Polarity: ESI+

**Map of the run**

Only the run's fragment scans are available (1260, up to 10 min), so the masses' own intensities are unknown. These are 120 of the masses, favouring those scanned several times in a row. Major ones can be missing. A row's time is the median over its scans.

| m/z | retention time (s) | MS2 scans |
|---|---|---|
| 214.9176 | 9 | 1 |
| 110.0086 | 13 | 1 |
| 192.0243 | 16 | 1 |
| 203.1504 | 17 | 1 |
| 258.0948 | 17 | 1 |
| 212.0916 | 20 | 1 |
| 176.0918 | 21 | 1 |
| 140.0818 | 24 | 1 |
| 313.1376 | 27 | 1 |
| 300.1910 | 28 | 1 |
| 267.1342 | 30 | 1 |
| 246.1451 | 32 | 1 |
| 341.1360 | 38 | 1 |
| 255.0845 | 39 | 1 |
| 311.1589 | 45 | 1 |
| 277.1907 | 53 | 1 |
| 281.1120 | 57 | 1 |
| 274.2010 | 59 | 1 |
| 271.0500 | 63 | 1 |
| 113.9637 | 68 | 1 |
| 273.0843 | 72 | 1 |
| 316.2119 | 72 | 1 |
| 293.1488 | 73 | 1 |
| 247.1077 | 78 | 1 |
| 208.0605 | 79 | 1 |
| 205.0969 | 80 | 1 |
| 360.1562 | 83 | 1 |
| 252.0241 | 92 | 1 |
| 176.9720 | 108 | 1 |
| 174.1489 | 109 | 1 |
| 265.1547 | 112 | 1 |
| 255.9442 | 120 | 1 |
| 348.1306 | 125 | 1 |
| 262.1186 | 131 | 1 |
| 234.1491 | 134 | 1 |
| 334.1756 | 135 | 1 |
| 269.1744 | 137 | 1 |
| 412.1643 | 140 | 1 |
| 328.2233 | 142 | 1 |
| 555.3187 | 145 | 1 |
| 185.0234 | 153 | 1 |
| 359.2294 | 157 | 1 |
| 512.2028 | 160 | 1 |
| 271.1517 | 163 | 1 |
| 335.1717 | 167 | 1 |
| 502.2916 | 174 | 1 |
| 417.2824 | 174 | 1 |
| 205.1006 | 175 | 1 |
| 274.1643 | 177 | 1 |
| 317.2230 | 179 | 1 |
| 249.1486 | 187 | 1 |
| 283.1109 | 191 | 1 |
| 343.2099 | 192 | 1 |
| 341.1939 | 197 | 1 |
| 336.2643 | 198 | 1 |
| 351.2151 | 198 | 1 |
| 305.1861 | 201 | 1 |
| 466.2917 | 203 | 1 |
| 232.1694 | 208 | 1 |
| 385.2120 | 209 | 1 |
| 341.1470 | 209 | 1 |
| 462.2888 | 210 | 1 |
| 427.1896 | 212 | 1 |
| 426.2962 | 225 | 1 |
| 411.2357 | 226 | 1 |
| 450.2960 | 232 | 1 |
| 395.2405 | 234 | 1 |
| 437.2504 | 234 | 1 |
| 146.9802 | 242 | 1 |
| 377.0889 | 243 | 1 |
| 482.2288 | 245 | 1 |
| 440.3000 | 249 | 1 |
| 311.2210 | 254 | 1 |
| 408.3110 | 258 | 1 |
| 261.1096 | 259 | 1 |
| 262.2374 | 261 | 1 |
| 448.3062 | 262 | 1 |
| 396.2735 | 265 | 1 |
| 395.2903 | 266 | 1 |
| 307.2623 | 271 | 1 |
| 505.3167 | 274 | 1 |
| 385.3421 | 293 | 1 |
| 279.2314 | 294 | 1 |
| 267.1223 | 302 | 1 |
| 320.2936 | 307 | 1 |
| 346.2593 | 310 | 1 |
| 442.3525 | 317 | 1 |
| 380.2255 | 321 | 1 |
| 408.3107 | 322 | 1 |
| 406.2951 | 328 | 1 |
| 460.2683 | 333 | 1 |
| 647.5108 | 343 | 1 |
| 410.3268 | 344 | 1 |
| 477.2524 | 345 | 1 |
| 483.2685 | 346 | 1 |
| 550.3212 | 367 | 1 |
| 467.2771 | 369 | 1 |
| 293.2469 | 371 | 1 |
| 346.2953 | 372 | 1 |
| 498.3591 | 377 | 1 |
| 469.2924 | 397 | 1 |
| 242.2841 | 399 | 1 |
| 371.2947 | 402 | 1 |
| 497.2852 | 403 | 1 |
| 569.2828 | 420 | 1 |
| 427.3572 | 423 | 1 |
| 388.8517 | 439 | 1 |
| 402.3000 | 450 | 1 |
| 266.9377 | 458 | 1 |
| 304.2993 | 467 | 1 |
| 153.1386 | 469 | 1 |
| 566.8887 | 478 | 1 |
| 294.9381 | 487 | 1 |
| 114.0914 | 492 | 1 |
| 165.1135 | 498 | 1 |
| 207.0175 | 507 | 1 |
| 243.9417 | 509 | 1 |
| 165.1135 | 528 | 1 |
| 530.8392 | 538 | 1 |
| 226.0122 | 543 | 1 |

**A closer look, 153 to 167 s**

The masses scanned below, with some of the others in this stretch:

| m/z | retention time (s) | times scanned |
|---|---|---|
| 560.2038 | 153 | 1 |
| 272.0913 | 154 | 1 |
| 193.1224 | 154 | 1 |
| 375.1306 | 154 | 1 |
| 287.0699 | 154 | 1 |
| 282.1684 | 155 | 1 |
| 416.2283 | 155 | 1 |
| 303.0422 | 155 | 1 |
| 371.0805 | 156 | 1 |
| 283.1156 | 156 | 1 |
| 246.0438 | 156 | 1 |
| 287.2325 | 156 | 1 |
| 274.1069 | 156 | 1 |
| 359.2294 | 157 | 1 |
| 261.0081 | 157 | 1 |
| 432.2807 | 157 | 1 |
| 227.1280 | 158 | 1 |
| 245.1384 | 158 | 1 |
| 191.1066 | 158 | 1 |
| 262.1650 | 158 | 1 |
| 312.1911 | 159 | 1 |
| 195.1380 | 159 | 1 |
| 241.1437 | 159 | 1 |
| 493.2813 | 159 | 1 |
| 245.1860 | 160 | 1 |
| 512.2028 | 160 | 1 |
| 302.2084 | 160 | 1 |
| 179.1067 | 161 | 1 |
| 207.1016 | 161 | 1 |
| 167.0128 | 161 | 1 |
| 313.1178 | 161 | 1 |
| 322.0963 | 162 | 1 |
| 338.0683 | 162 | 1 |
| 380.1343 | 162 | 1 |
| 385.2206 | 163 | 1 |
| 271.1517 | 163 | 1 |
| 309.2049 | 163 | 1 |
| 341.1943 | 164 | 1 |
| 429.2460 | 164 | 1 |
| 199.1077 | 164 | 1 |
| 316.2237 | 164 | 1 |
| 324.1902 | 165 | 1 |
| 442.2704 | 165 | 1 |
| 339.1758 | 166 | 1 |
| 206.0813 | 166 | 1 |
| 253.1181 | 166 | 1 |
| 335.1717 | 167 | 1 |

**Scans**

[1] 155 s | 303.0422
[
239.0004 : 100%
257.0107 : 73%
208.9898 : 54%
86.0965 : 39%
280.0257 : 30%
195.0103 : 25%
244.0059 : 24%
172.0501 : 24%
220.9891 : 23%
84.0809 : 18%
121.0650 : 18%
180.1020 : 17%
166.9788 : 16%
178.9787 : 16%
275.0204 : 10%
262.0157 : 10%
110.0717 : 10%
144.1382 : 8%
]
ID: Probably not a sample metabolite as such: iron adduct ion, FeC13H15N2O3+. This scan alone may not settle the call. (p = 0.78)

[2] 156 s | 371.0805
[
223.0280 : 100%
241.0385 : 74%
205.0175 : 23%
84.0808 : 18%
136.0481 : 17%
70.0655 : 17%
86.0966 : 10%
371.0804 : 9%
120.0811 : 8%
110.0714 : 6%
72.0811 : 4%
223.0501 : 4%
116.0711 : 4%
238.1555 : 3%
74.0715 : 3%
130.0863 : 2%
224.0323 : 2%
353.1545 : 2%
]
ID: Likely metal adduct ion. (p = 0.79)

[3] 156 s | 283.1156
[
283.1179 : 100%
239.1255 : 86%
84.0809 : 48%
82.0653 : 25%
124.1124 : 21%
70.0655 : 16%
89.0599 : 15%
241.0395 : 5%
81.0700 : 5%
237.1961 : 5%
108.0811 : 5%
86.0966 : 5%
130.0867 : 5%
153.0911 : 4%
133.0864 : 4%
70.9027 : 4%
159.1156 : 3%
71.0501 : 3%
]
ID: Neutral losses: CO2 to 239.1255. Fragments with one fitting formula: 130.0867 C6H12NO2+, 124.1124 C8H14N+, 108.0811 C7H10N+, 89.0599 C4H9O2+, 86.0966 C5H12N+, 84.0809 C5H10N+, 82.0653 C5H8N+, 81.0700 C6H9+, 70.0655 C4H8N+. No formula scored well. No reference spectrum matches.

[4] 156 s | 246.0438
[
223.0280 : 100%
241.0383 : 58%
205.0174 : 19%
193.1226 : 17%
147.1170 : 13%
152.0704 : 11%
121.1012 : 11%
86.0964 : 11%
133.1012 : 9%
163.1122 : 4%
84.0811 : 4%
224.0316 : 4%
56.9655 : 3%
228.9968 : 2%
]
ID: No formula scored well. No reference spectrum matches.

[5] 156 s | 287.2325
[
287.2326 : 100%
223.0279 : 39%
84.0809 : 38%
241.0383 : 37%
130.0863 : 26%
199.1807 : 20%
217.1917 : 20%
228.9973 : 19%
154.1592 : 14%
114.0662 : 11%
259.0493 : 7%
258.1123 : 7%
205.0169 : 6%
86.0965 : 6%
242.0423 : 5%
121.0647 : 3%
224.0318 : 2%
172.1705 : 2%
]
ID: Best ion formula, uncertain: C15H31N2O3+. This scan alone may not settle the call.

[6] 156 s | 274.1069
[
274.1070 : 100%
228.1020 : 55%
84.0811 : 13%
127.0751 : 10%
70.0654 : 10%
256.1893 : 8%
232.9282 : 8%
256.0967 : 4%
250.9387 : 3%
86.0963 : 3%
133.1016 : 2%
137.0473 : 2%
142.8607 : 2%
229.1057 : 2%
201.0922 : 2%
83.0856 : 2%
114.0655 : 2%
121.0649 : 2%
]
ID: Likely formula C15H15NO4 ([M+H]+, ion C15H16NO4+). (p = 0.76).
Fragment ions: 70.0654: C4H8N+ | 84.0811: C5H10N+ (loss of C10H6O4) | 127.0751: C7H11O2+ (loss of C8H5NO2) | 133.1016: C10H13+ (loss of C5H3NO4) | 228.1020: C14H14NO2+ (loss of CH2O2) | 256.0967: C15H14NO3+ (loss of H2O) | 274.1070: C15H16NO4+ (precursor)

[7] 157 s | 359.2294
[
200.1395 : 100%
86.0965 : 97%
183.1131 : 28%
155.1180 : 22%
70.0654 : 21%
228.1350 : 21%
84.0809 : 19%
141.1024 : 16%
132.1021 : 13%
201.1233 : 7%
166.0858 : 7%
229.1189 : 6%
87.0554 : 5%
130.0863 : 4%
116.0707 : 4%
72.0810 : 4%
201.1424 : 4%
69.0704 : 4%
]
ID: Tentatively Asn-Leu-Ile, CCC(C)C(NC(=O)C(CC(C)C)NC(=O)C(N)CC(N)=O)C(=O)O or a related isomer (C16H30N4O5, [M+H]+). (p = 0.52). Likely class: Polypeptides.
Fragment ions: 70.0654: C4H8N+ | 72.0810: C4H10N+ | 84.0809: C5H10N+ | 86.0965: C5H12N+ | 87.0554: C3H7N2O+ | 116.0707: C5H10NO2+ | 130.0863: C6H12NO2+ | 132.1021: C6H14NO2+ | 141.1024: C7H13N2O+ | 155.1180: C8H15N2O+ | 166.0858: C9H12NO2+ (loss of C7H19N3O3) | 183.1131: C9H15N2O2+ (loss of C7H16N2O3) | 200.1395: C9H18N3O2+ (loss of C7H13NO3) | 201.1233: C9H17N2O3+ (loss of C7H14N2O2) | 228.1350: C10H18N3O3+ (loss of C6H13NO2) | 229.1189: C10H17N2O4+ (loss of C6H14N2O)

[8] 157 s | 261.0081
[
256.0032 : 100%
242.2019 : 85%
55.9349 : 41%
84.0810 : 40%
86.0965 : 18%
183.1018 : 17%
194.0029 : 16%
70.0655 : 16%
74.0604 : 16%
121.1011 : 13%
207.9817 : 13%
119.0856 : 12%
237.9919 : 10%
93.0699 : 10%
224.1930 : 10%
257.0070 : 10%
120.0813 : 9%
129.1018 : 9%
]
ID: Probably not a sample metabolite as such: iron adduct ion, FeC11H11NO3+. (p = 0.62)

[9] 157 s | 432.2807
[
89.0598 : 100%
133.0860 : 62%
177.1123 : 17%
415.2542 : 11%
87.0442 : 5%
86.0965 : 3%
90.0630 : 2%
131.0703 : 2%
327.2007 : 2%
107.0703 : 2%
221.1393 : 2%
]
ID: [M+NH4]+ of C18H38O10, probably Nonaethylene glycol, OCCOCCOCCOCCOCCOCCOCCOCCOCCO. (p = 0.71). Likely class: Organooxygen compounds.
Fragment ions: 87.0442: C4H7O2+ | 89.0598: C4H9O2+ (piece *CCOCCO) | 133.0860: C6H13O3+ (piece *CCOCCOCCO) | 177.1123: C8H17O4+ (piece *CCOCCOCCOCCO) | 415.2542: C18H39O10+ (loss of NH3)
Possible structures for C18H38O10 [M+NH4]+ (probability): Nonaethylene glycol, OCCOCCOCCOCCOCCOCCOCCOCCOCCO 71% | not listed 29%

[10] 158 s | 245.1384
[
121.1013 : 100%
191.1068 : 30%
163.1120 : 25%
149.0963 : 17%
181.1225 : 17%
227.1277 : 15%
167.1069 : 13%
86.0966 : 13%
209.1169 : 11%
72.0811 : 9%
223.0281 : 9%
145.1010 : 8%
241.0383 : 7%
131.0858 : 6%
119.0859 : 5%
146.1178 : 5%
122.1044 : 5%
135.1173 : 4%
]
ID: Level 4: C12H20O5 | [M+H]+.
Fragment ions: 119.0859: C9H11+ | 121.1013: C9H13+ (loss of C3H8O5) | 131.0858: C10H11+ | 135.1173: C10H15+ (loss of C2H6O5) | 145.1010: C11H13+ | 149.0963: C10H13O+ | 163.1120: C11H15O+ | 167.1069: C10H15O2+ (loss of C2H6O3) | 181.1225: C11H17O2+ (loss of CH2O2 + H2O) | 191.1068: C12H15O2+ (loss of 3 H2O) | 209.1169: C12H17O3+ (loss of 2 H2O) | 227.1277: C12H19O4+ (loss of H2O)

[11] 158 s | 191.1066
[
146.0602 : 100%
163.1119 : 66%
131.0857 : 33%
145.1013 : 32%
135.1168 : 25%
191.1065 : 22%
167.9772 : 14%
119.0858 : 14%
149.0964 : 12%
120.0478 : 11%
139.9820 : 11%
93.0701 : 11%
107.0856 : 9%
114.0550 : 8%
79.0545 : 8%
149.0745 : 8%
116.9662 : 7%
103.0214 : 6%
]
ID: Composition C12H15O2+; not identified further. (p = 0.98).
Fragment ions: 79.0545: C6H7+ (loss of C6H8O2) | 93.0701: C7H9+ (loss of C5H6O2) | 107.0856: C8H11+ (loss of C4H4O2) | 119.0858: C9H11+ (loss of C3H4O2) | 131.0857: C10H11+ (loss of C2H4O2) | 135.1168: C10H15+ (loss of C2O2) | 145.1013: C11H13+ (loss of CH2O2) | 149.0964: C10H13O+ (loss of C2H2O) | 163.1119: C11H15O+ (loss of CO) | 191.1065: C12H15O2+ (precursor)
Possible structures (probability): Ligustilide, CCCC=C1OC(=O)C2=C1CCC=C2 as [M+H]+ 18% | 2,9-dimethyldeca-2,4,6,8-tetraenedial, CC(C=O)=CC=CC=CC=C(C)C=O as [M+H]+ 4% | O=C1CC2CCC(=O)C2CC=CCCO1 as [M+H-H2O]+ 3% | not listed 75%

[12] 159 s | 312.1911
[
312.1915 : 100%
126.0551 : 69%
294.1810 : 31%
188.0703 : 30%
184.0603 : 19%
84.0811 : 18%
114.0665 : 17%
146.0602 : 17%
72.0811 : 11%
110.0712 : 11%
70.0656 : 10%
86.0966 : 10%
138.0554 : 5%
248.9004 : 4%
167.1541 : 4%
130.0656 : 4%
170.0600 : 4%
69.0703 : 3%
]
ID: Best ion formula, uncertain: C15H26N3O4+. (p = 0.66).
Fragment ions: 69.0703: C5H9+ | 70.0656: C4H8N+ | 72.0811: C4H10N+ | 84.0811: C5H10N+ | 86.0966: C5H12N+ | 110.0712: C5H8N3+ | 114.0665: C4H8N3O+ (loss of C11H18O3) | 126.0551: C6H8NO2+ (loss of C9H18N2O2) | 130.0656: C9H8N+ | 138.0554: C7H8NO2+ (loss of C8H18N2O2) | 146.0602: C9H8NO+ | 167.1541: C10H19N2+ (loss of C5H7NO4) | 170.0600: C11H8NO+ | 184.0603: C8H10NO4+ (loss of C7H16N2) | 294.1810: C15H24N3O3+ (loss of H2O) | 312.1915: C15H26N3O4+ (precursor)

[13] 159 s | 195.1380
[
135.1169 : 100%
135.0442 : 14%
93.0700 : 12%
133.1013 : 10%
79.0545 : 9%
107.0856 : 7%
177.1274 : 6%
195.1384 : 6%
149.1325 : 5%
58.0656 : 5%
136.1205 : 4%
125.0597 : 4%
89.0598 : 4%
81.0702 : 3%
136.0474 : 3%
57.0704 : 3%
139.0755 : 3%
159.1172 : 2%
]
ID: Composition C12H19O2+; not identified further. (p = 1.00).
Fragment ions: 79.0545: C6H7+ (loss of C6H12O2) | 93.0700: C7H9+ (loss of C5H10O2) | 107.0856: C8H11+ (loss of C4H8O2) | 133.1013: C10H13+ (loss of C2H6O2) | 135.1169: C10H15+ (loss of C2H4O2) | 149.1325: C11H17+ (loss of CH2O2) | 177.1274: C12H17O+ (loss of H2O) | 195.1384: C12H19O2+ (precursor)

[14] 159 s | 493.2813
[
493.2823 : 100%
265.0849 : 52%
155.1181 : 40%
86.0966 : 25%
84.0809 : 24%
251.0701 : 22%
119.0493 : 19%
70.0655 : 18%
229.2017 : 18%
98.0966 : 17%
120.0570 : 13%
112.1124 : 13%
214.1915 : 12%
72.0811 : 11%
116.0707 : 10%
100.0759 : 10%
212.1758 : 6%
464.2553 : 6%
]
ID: Tentatively O=C1C2c3cc(ccc3OC2c2ccc(O)cc2)C2CC(O)=NCCCN1CCCCNCCCN2 or a related isomer (C28H36N4O4, [M+H]+). (p = 0.51).
Fragment ions: 70.0655: C4H8N+ | 72.0811: C4H10N+ | 84.0809: C5H10N+ | 86.0966: C5H12N+ | 98.0966: C6H12N+ | 100.0759: C5H10NO+ | 112.1124: C7H14N+ | 116.0707: C5H10NO2+ | 119.0493: C8H7O+ | 120.0570: C8H8O+• | 155.1181: C8H15N2O+ | 212.1758: C11H22N3O+ | 214.1915: C11H24N3O+ | 229.2017: C11H25N4O+ | 251.0701: C16H11O3+ | 464.2553: C27H34N3O4+ (loss of CH3N) | 493.2823: C28H37N4O4+ (precursor)
Possible structures for C28H36N4O4 [M+H]+ (probability): O=C1C2c3cc(ccc3OC2c2ccc(O)cc2)C2CC(O)=NCCCN1CCCCNCCCN2 37% | O=C1CC2NCCCNCCCCN(CCCN1)C(=O)C=Cc1ccc(O)c(c1)Oc1ccc2cc1 6% | O=C1CC2NCCCCNCCCN(CCCN1)C(=O)C1c3cc2ccc3OC1c1ccc(O)cc1 4% | O=C1CC2NCCCNCCCCN(CCCN1)C(=O)C1c3c(cccc32)OC1c1ccc(O)cc1 4% | not listed 49%

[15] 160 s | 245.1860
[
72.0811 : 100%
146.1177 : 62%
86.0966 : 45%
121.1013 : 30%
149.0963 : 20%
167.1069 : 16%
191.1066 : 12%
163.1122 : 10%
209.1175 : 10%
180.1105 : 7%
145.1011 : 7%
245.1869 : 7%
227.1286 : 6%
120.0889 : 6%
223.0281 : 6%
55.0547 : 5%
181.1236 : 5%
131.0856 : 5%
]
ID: Likely formula C12H24N2O3 ([M+H]+, ion C12H25N2O3+). (p = 0.99). Likely class: Carboxylic acids and derivatives.
Fragment ions: 55.0547: C4H7+ (loss of C8H18N2O3) | 72.0811: C4H10N+ (loss of C8H15NO3) | 86.0966: C5H12N+ (loss of C7H13NO3) | 121.1013: C9H13+ | 131.0856: C10H11+ | 145.1011: C11H13+ | 146.1177: C7H16NO2+ (loss of C5H9NO) | 149.0963: C10H13O+ | 163.1122: C11H15O+ | 167.1069: C10H15O2+ | 245.1869: C12H25N2O3+ (precursor)
Possible structures for C12H24N2O3 [M+H]+ (probability): COC(=O)C(CC(C)C)NC(=O)C(N)C(C)C 11% | not listed 89%

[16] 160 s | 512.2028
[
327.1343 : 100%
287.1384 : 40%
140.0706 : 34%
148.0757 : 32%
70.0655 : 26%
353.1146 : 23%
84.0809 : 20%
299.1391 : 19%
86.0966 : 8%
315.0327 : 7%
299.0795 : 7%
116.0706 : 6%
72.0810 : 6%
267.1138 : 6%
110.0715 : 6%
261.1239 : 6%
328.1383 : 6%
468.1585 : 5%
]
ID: Best ion formula, uncertain: C26H30N3O8+. (p = 0.75).
Fragment ions: 70.0655: C4H8N+ | 72.0810: C4H10N+ | 84.0809: C5H10N+ | 86.0966: C5H12N+ | 110.0715: C5H8N3+ | 116.0706: C5H10NO2+ | 140.0706: C7H10NO2+ | 148.0757: C9H10NO+ | 261.1239: C14H17N2O3+ | 267.1138: C16H15N2O2+ | 287.1384: C16H19N2O3+ | 299.1391: C17H19N2O3+ | 327.1343: C18H19N2O4+ (loss of C8H11NO4) | 353.1146: C19H17N2O5+ (loss of C7H13NO3)

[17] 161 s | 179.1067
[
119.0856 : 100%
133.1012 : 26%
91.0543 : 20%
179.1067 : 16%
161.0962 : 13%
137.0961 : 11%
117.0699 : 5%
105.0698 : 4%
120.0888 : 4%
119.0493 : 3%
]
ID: Level 3: related to the [M+H-H2O]+ ion of 3-hydroxy-4,6-nonadienoic acid, CCC=CC=CC(O)CC(=O)O, with +C2H2 (+26.0157 Da). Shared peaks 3, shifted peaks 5. That gives C11H15O2+. Likely change: C2H2 more (two carbons and a double bond). Treat the relationship as a lead only.
Fragment ions: 91.0543: C7H7+ (loss of C4H8O2) | 105.0698: C8H9+ (loss of C3H6O2) | 117.0699: C9H9+ (loss of C2H6O2) | 119.0856: C9H11+ (loss of C2H4O2) | 133.1012: C10H13+ (loss of CH2O2) | 137.0961: C9H13O+ (loss of C2H2O) | 161.0962: C11H13O+ (loss of H2O) | 179.1067: C11H15O2+ (precursor)

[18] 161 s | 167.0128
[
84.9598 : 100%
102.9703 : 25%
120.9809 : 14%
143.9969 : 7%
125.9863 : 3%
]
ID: Likely inorganic or metal-containing ion. (p = 0.80)

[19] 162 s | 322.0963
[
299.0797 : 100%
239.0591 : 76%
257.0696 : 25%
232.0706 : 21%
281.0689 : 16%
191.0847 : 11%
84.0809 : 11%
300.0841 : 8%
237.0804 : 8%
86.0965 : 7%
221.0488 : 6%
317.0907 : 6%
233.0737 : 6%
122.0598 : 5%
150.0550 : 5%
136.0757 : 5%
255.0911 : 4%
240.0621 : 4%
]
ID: Fragments with one fitting formula: 86.0965 C5H12N+, 84.0809 C5H10N+. No formula scored well. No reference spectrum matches.

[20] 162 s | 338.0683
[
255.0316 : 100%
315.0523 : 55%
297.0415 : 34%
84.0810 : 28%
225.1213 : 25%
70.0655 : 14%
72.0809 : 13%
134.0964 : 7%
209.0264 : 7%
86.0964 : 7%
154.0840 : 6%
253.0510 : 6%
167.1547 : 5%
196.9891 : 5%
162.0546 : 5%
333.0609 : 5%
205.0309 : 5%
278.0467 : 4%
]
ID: Fragments with one fitting formula: 134.0964 C9H12N+, 86.0964 C5H12N+, 84.0810 C5H10N+, 72.0809 C4H10N+, 70.0655 C4H8N+. No formula scored well. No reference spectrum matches.

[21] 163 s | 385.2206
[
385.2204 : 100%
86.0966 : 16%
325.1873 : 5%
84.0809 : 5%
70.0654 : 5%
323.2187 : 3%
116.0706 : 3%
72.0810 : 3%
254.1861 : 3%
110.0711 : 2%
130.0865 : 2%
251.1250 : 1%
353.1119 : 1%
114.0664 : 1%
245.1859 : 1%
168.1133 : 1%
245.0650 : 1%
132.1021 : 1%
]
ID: Fragments with one fitting formula: 132.1021 C6H14NO2+, 130.0865 C6H12NO2+, 116.0706 C5H10NO2+, 114.0664 C4H8N3O+, 110.0711 C5H8N3+, 86.0966 C5H12N+, 84.0809 C5H10N+, 72.0810 C4H10N+, 70.0654 C4H8N+. No formula scored well. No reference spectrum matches.

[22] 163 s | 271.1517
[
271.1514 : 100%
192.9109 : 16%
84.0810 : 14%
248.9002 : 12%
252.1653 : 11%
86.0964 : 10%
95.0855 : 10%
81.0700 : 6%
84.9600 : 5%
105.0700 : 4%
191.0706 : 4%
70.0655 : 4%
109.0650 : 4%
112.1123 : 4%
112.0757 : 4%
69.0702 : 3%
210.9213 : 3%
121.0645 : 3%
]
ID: Likely inorganic or metal-containing ion. This scan alone may not settle the call. (p = 0.78)

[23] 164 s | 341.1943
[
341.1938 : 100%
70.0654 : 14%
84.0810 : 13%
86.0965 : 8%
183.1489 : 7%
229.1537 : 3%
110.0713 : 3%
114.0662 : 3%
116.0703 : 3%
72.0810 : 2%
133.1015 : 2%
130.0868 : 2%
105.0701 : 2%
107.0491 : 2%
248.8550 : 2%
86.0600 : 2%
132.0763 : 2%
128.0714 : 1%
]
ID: Fragments with one fitting formula: 133.1015 C10H13+, 130.0868 C6H12NO2+, 128.0714 C6H10NO2+, 116.0703 C5H10NO2+, 114.0662 C4H8N3O+, 110.0713 C5H8N3+, 105.0701 C8H9+, 86.0965 C5H12N+, 86.0600 C4H8NO+, 84.0810 C5H10N+, 72.0810 C4H10N+, 70.0654 C4H8N+. No formula scored well. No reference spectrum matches.

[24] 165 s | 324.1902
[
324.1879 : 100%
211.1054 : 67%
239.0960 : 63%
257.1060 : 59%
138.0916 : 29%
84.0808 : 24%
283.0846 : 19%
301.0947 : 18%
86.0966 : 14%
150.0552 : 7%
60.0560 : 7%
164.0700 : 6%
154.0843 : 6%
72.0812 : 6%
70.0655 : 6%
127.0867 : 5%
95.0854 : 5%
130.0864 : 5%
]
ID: Likely formula C14H27N3O4 ([M+Na]+, ion C14H27N3NaO4+).

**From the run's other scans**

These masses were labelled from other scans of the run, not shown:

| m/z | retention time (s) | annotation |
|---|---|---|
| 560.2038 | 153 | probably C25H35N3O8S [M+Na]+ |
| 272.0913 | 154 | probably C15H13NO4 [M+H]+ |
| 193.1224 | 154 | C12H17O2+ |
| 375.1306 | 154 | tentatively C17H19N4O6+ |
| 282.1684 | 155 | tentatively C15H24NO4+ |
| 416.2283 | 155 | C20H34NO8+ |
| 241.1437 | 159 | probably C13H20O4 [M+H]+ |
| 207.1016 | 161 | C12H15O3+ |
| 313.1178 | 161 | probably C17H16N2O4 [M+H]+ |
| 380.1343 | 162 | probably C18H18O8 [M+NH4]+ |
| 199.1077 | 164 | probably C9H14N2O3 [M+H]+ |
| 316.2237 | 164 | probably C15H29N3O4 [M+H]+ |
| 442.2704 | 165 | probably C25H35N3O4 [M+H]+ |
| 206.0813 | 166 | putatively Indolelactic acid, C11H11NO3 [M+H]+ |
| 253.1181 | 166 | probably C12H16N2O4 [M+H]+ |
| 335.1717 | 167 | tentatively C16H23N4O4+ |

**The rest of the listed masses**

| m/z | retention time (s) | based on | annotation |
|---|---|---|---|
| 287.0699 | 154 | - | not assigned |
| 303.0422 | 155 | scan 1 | probably an iron adduct ion |
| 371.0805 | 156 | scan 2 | probably a metal adduct ion |
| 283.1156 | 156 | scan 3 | not assigned |
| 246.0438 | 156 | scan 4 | not assigned |
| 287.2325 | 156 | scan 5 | tentatively C15H31N2O3+ |
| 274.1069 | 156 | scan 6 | probably C15H15NO4 [M+H]+ |
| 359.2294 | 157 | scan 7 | tentatively Asn-Leu-Ile or an isomer, C16H30N4O5 [M+H]+ |
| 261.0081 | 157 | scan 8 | probably an iron adduct ion |
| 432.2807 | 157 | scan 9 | likely Nonaethylene glycol, C18H38O10 [M+NH4]+, usually a lab contaminant |
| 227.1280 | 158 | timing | probably [M+H-H2O]+ of the molecule that gives 245.1384 (C12H20O5) |
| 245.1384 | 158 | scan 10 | probably C12H20O5 [M+H]+ |
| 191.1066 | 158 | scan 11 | C12H15O2+ |
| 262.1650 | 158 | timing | probably [M+NH4]+ of the molecule that gives 245.1384 (C12H20O5) |
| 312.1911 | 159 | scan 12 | tentatively C15H26N3O4+ |
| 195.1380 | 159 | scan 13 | C12H19O2+ |
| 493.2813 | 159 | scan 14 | tentatively O=C1C2c3cc(ccc3OC2c2ccc(O)cc2)C2CC(O)=NCCCN1CCCCNCCCN2 or an isomer, C28H36N4O4 [M+H]+ |
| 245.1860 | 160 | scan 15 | probably C12H24N2O3 [M+H]+ |
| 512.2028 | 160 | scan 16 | tentatively C26H30N3O8+ |
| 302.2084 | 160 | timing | probably [M+H]+ of the molecule that gives 324.1902 (C14H27N3O4) |
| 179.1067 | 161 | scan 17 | C11H15O2+ |
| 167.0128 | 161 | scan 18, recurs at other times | probably an inorganic or metal-containing ion (perhaps background, or a peak's tail) |
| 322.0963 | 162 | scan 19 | not assigned |
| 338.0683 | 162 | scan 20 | not assigned |
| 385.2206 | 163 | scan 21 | not assigned |
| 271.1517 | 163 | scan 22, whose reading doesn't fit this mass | not assigned |
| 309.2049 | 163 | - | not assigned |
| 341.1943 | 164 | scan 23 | not assigned |
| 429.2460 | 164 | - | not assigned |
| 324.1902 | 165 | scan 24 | probably C14H27N3O4 [M+Na]+ |
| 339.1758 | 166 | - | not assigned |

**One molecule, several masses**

- At 158 s, 3 masses probably come from one molecule, C12H20O5: 245.1384 [M+H]+, 262.1650 [M+NH4]+ and 227.1280 [M+H-H2O]+.
- At 165 s, 2 masses probably come from one molecule, C14H27N3O4: 324.1902 [M+Na]+ and 302.2084 [M+H]+.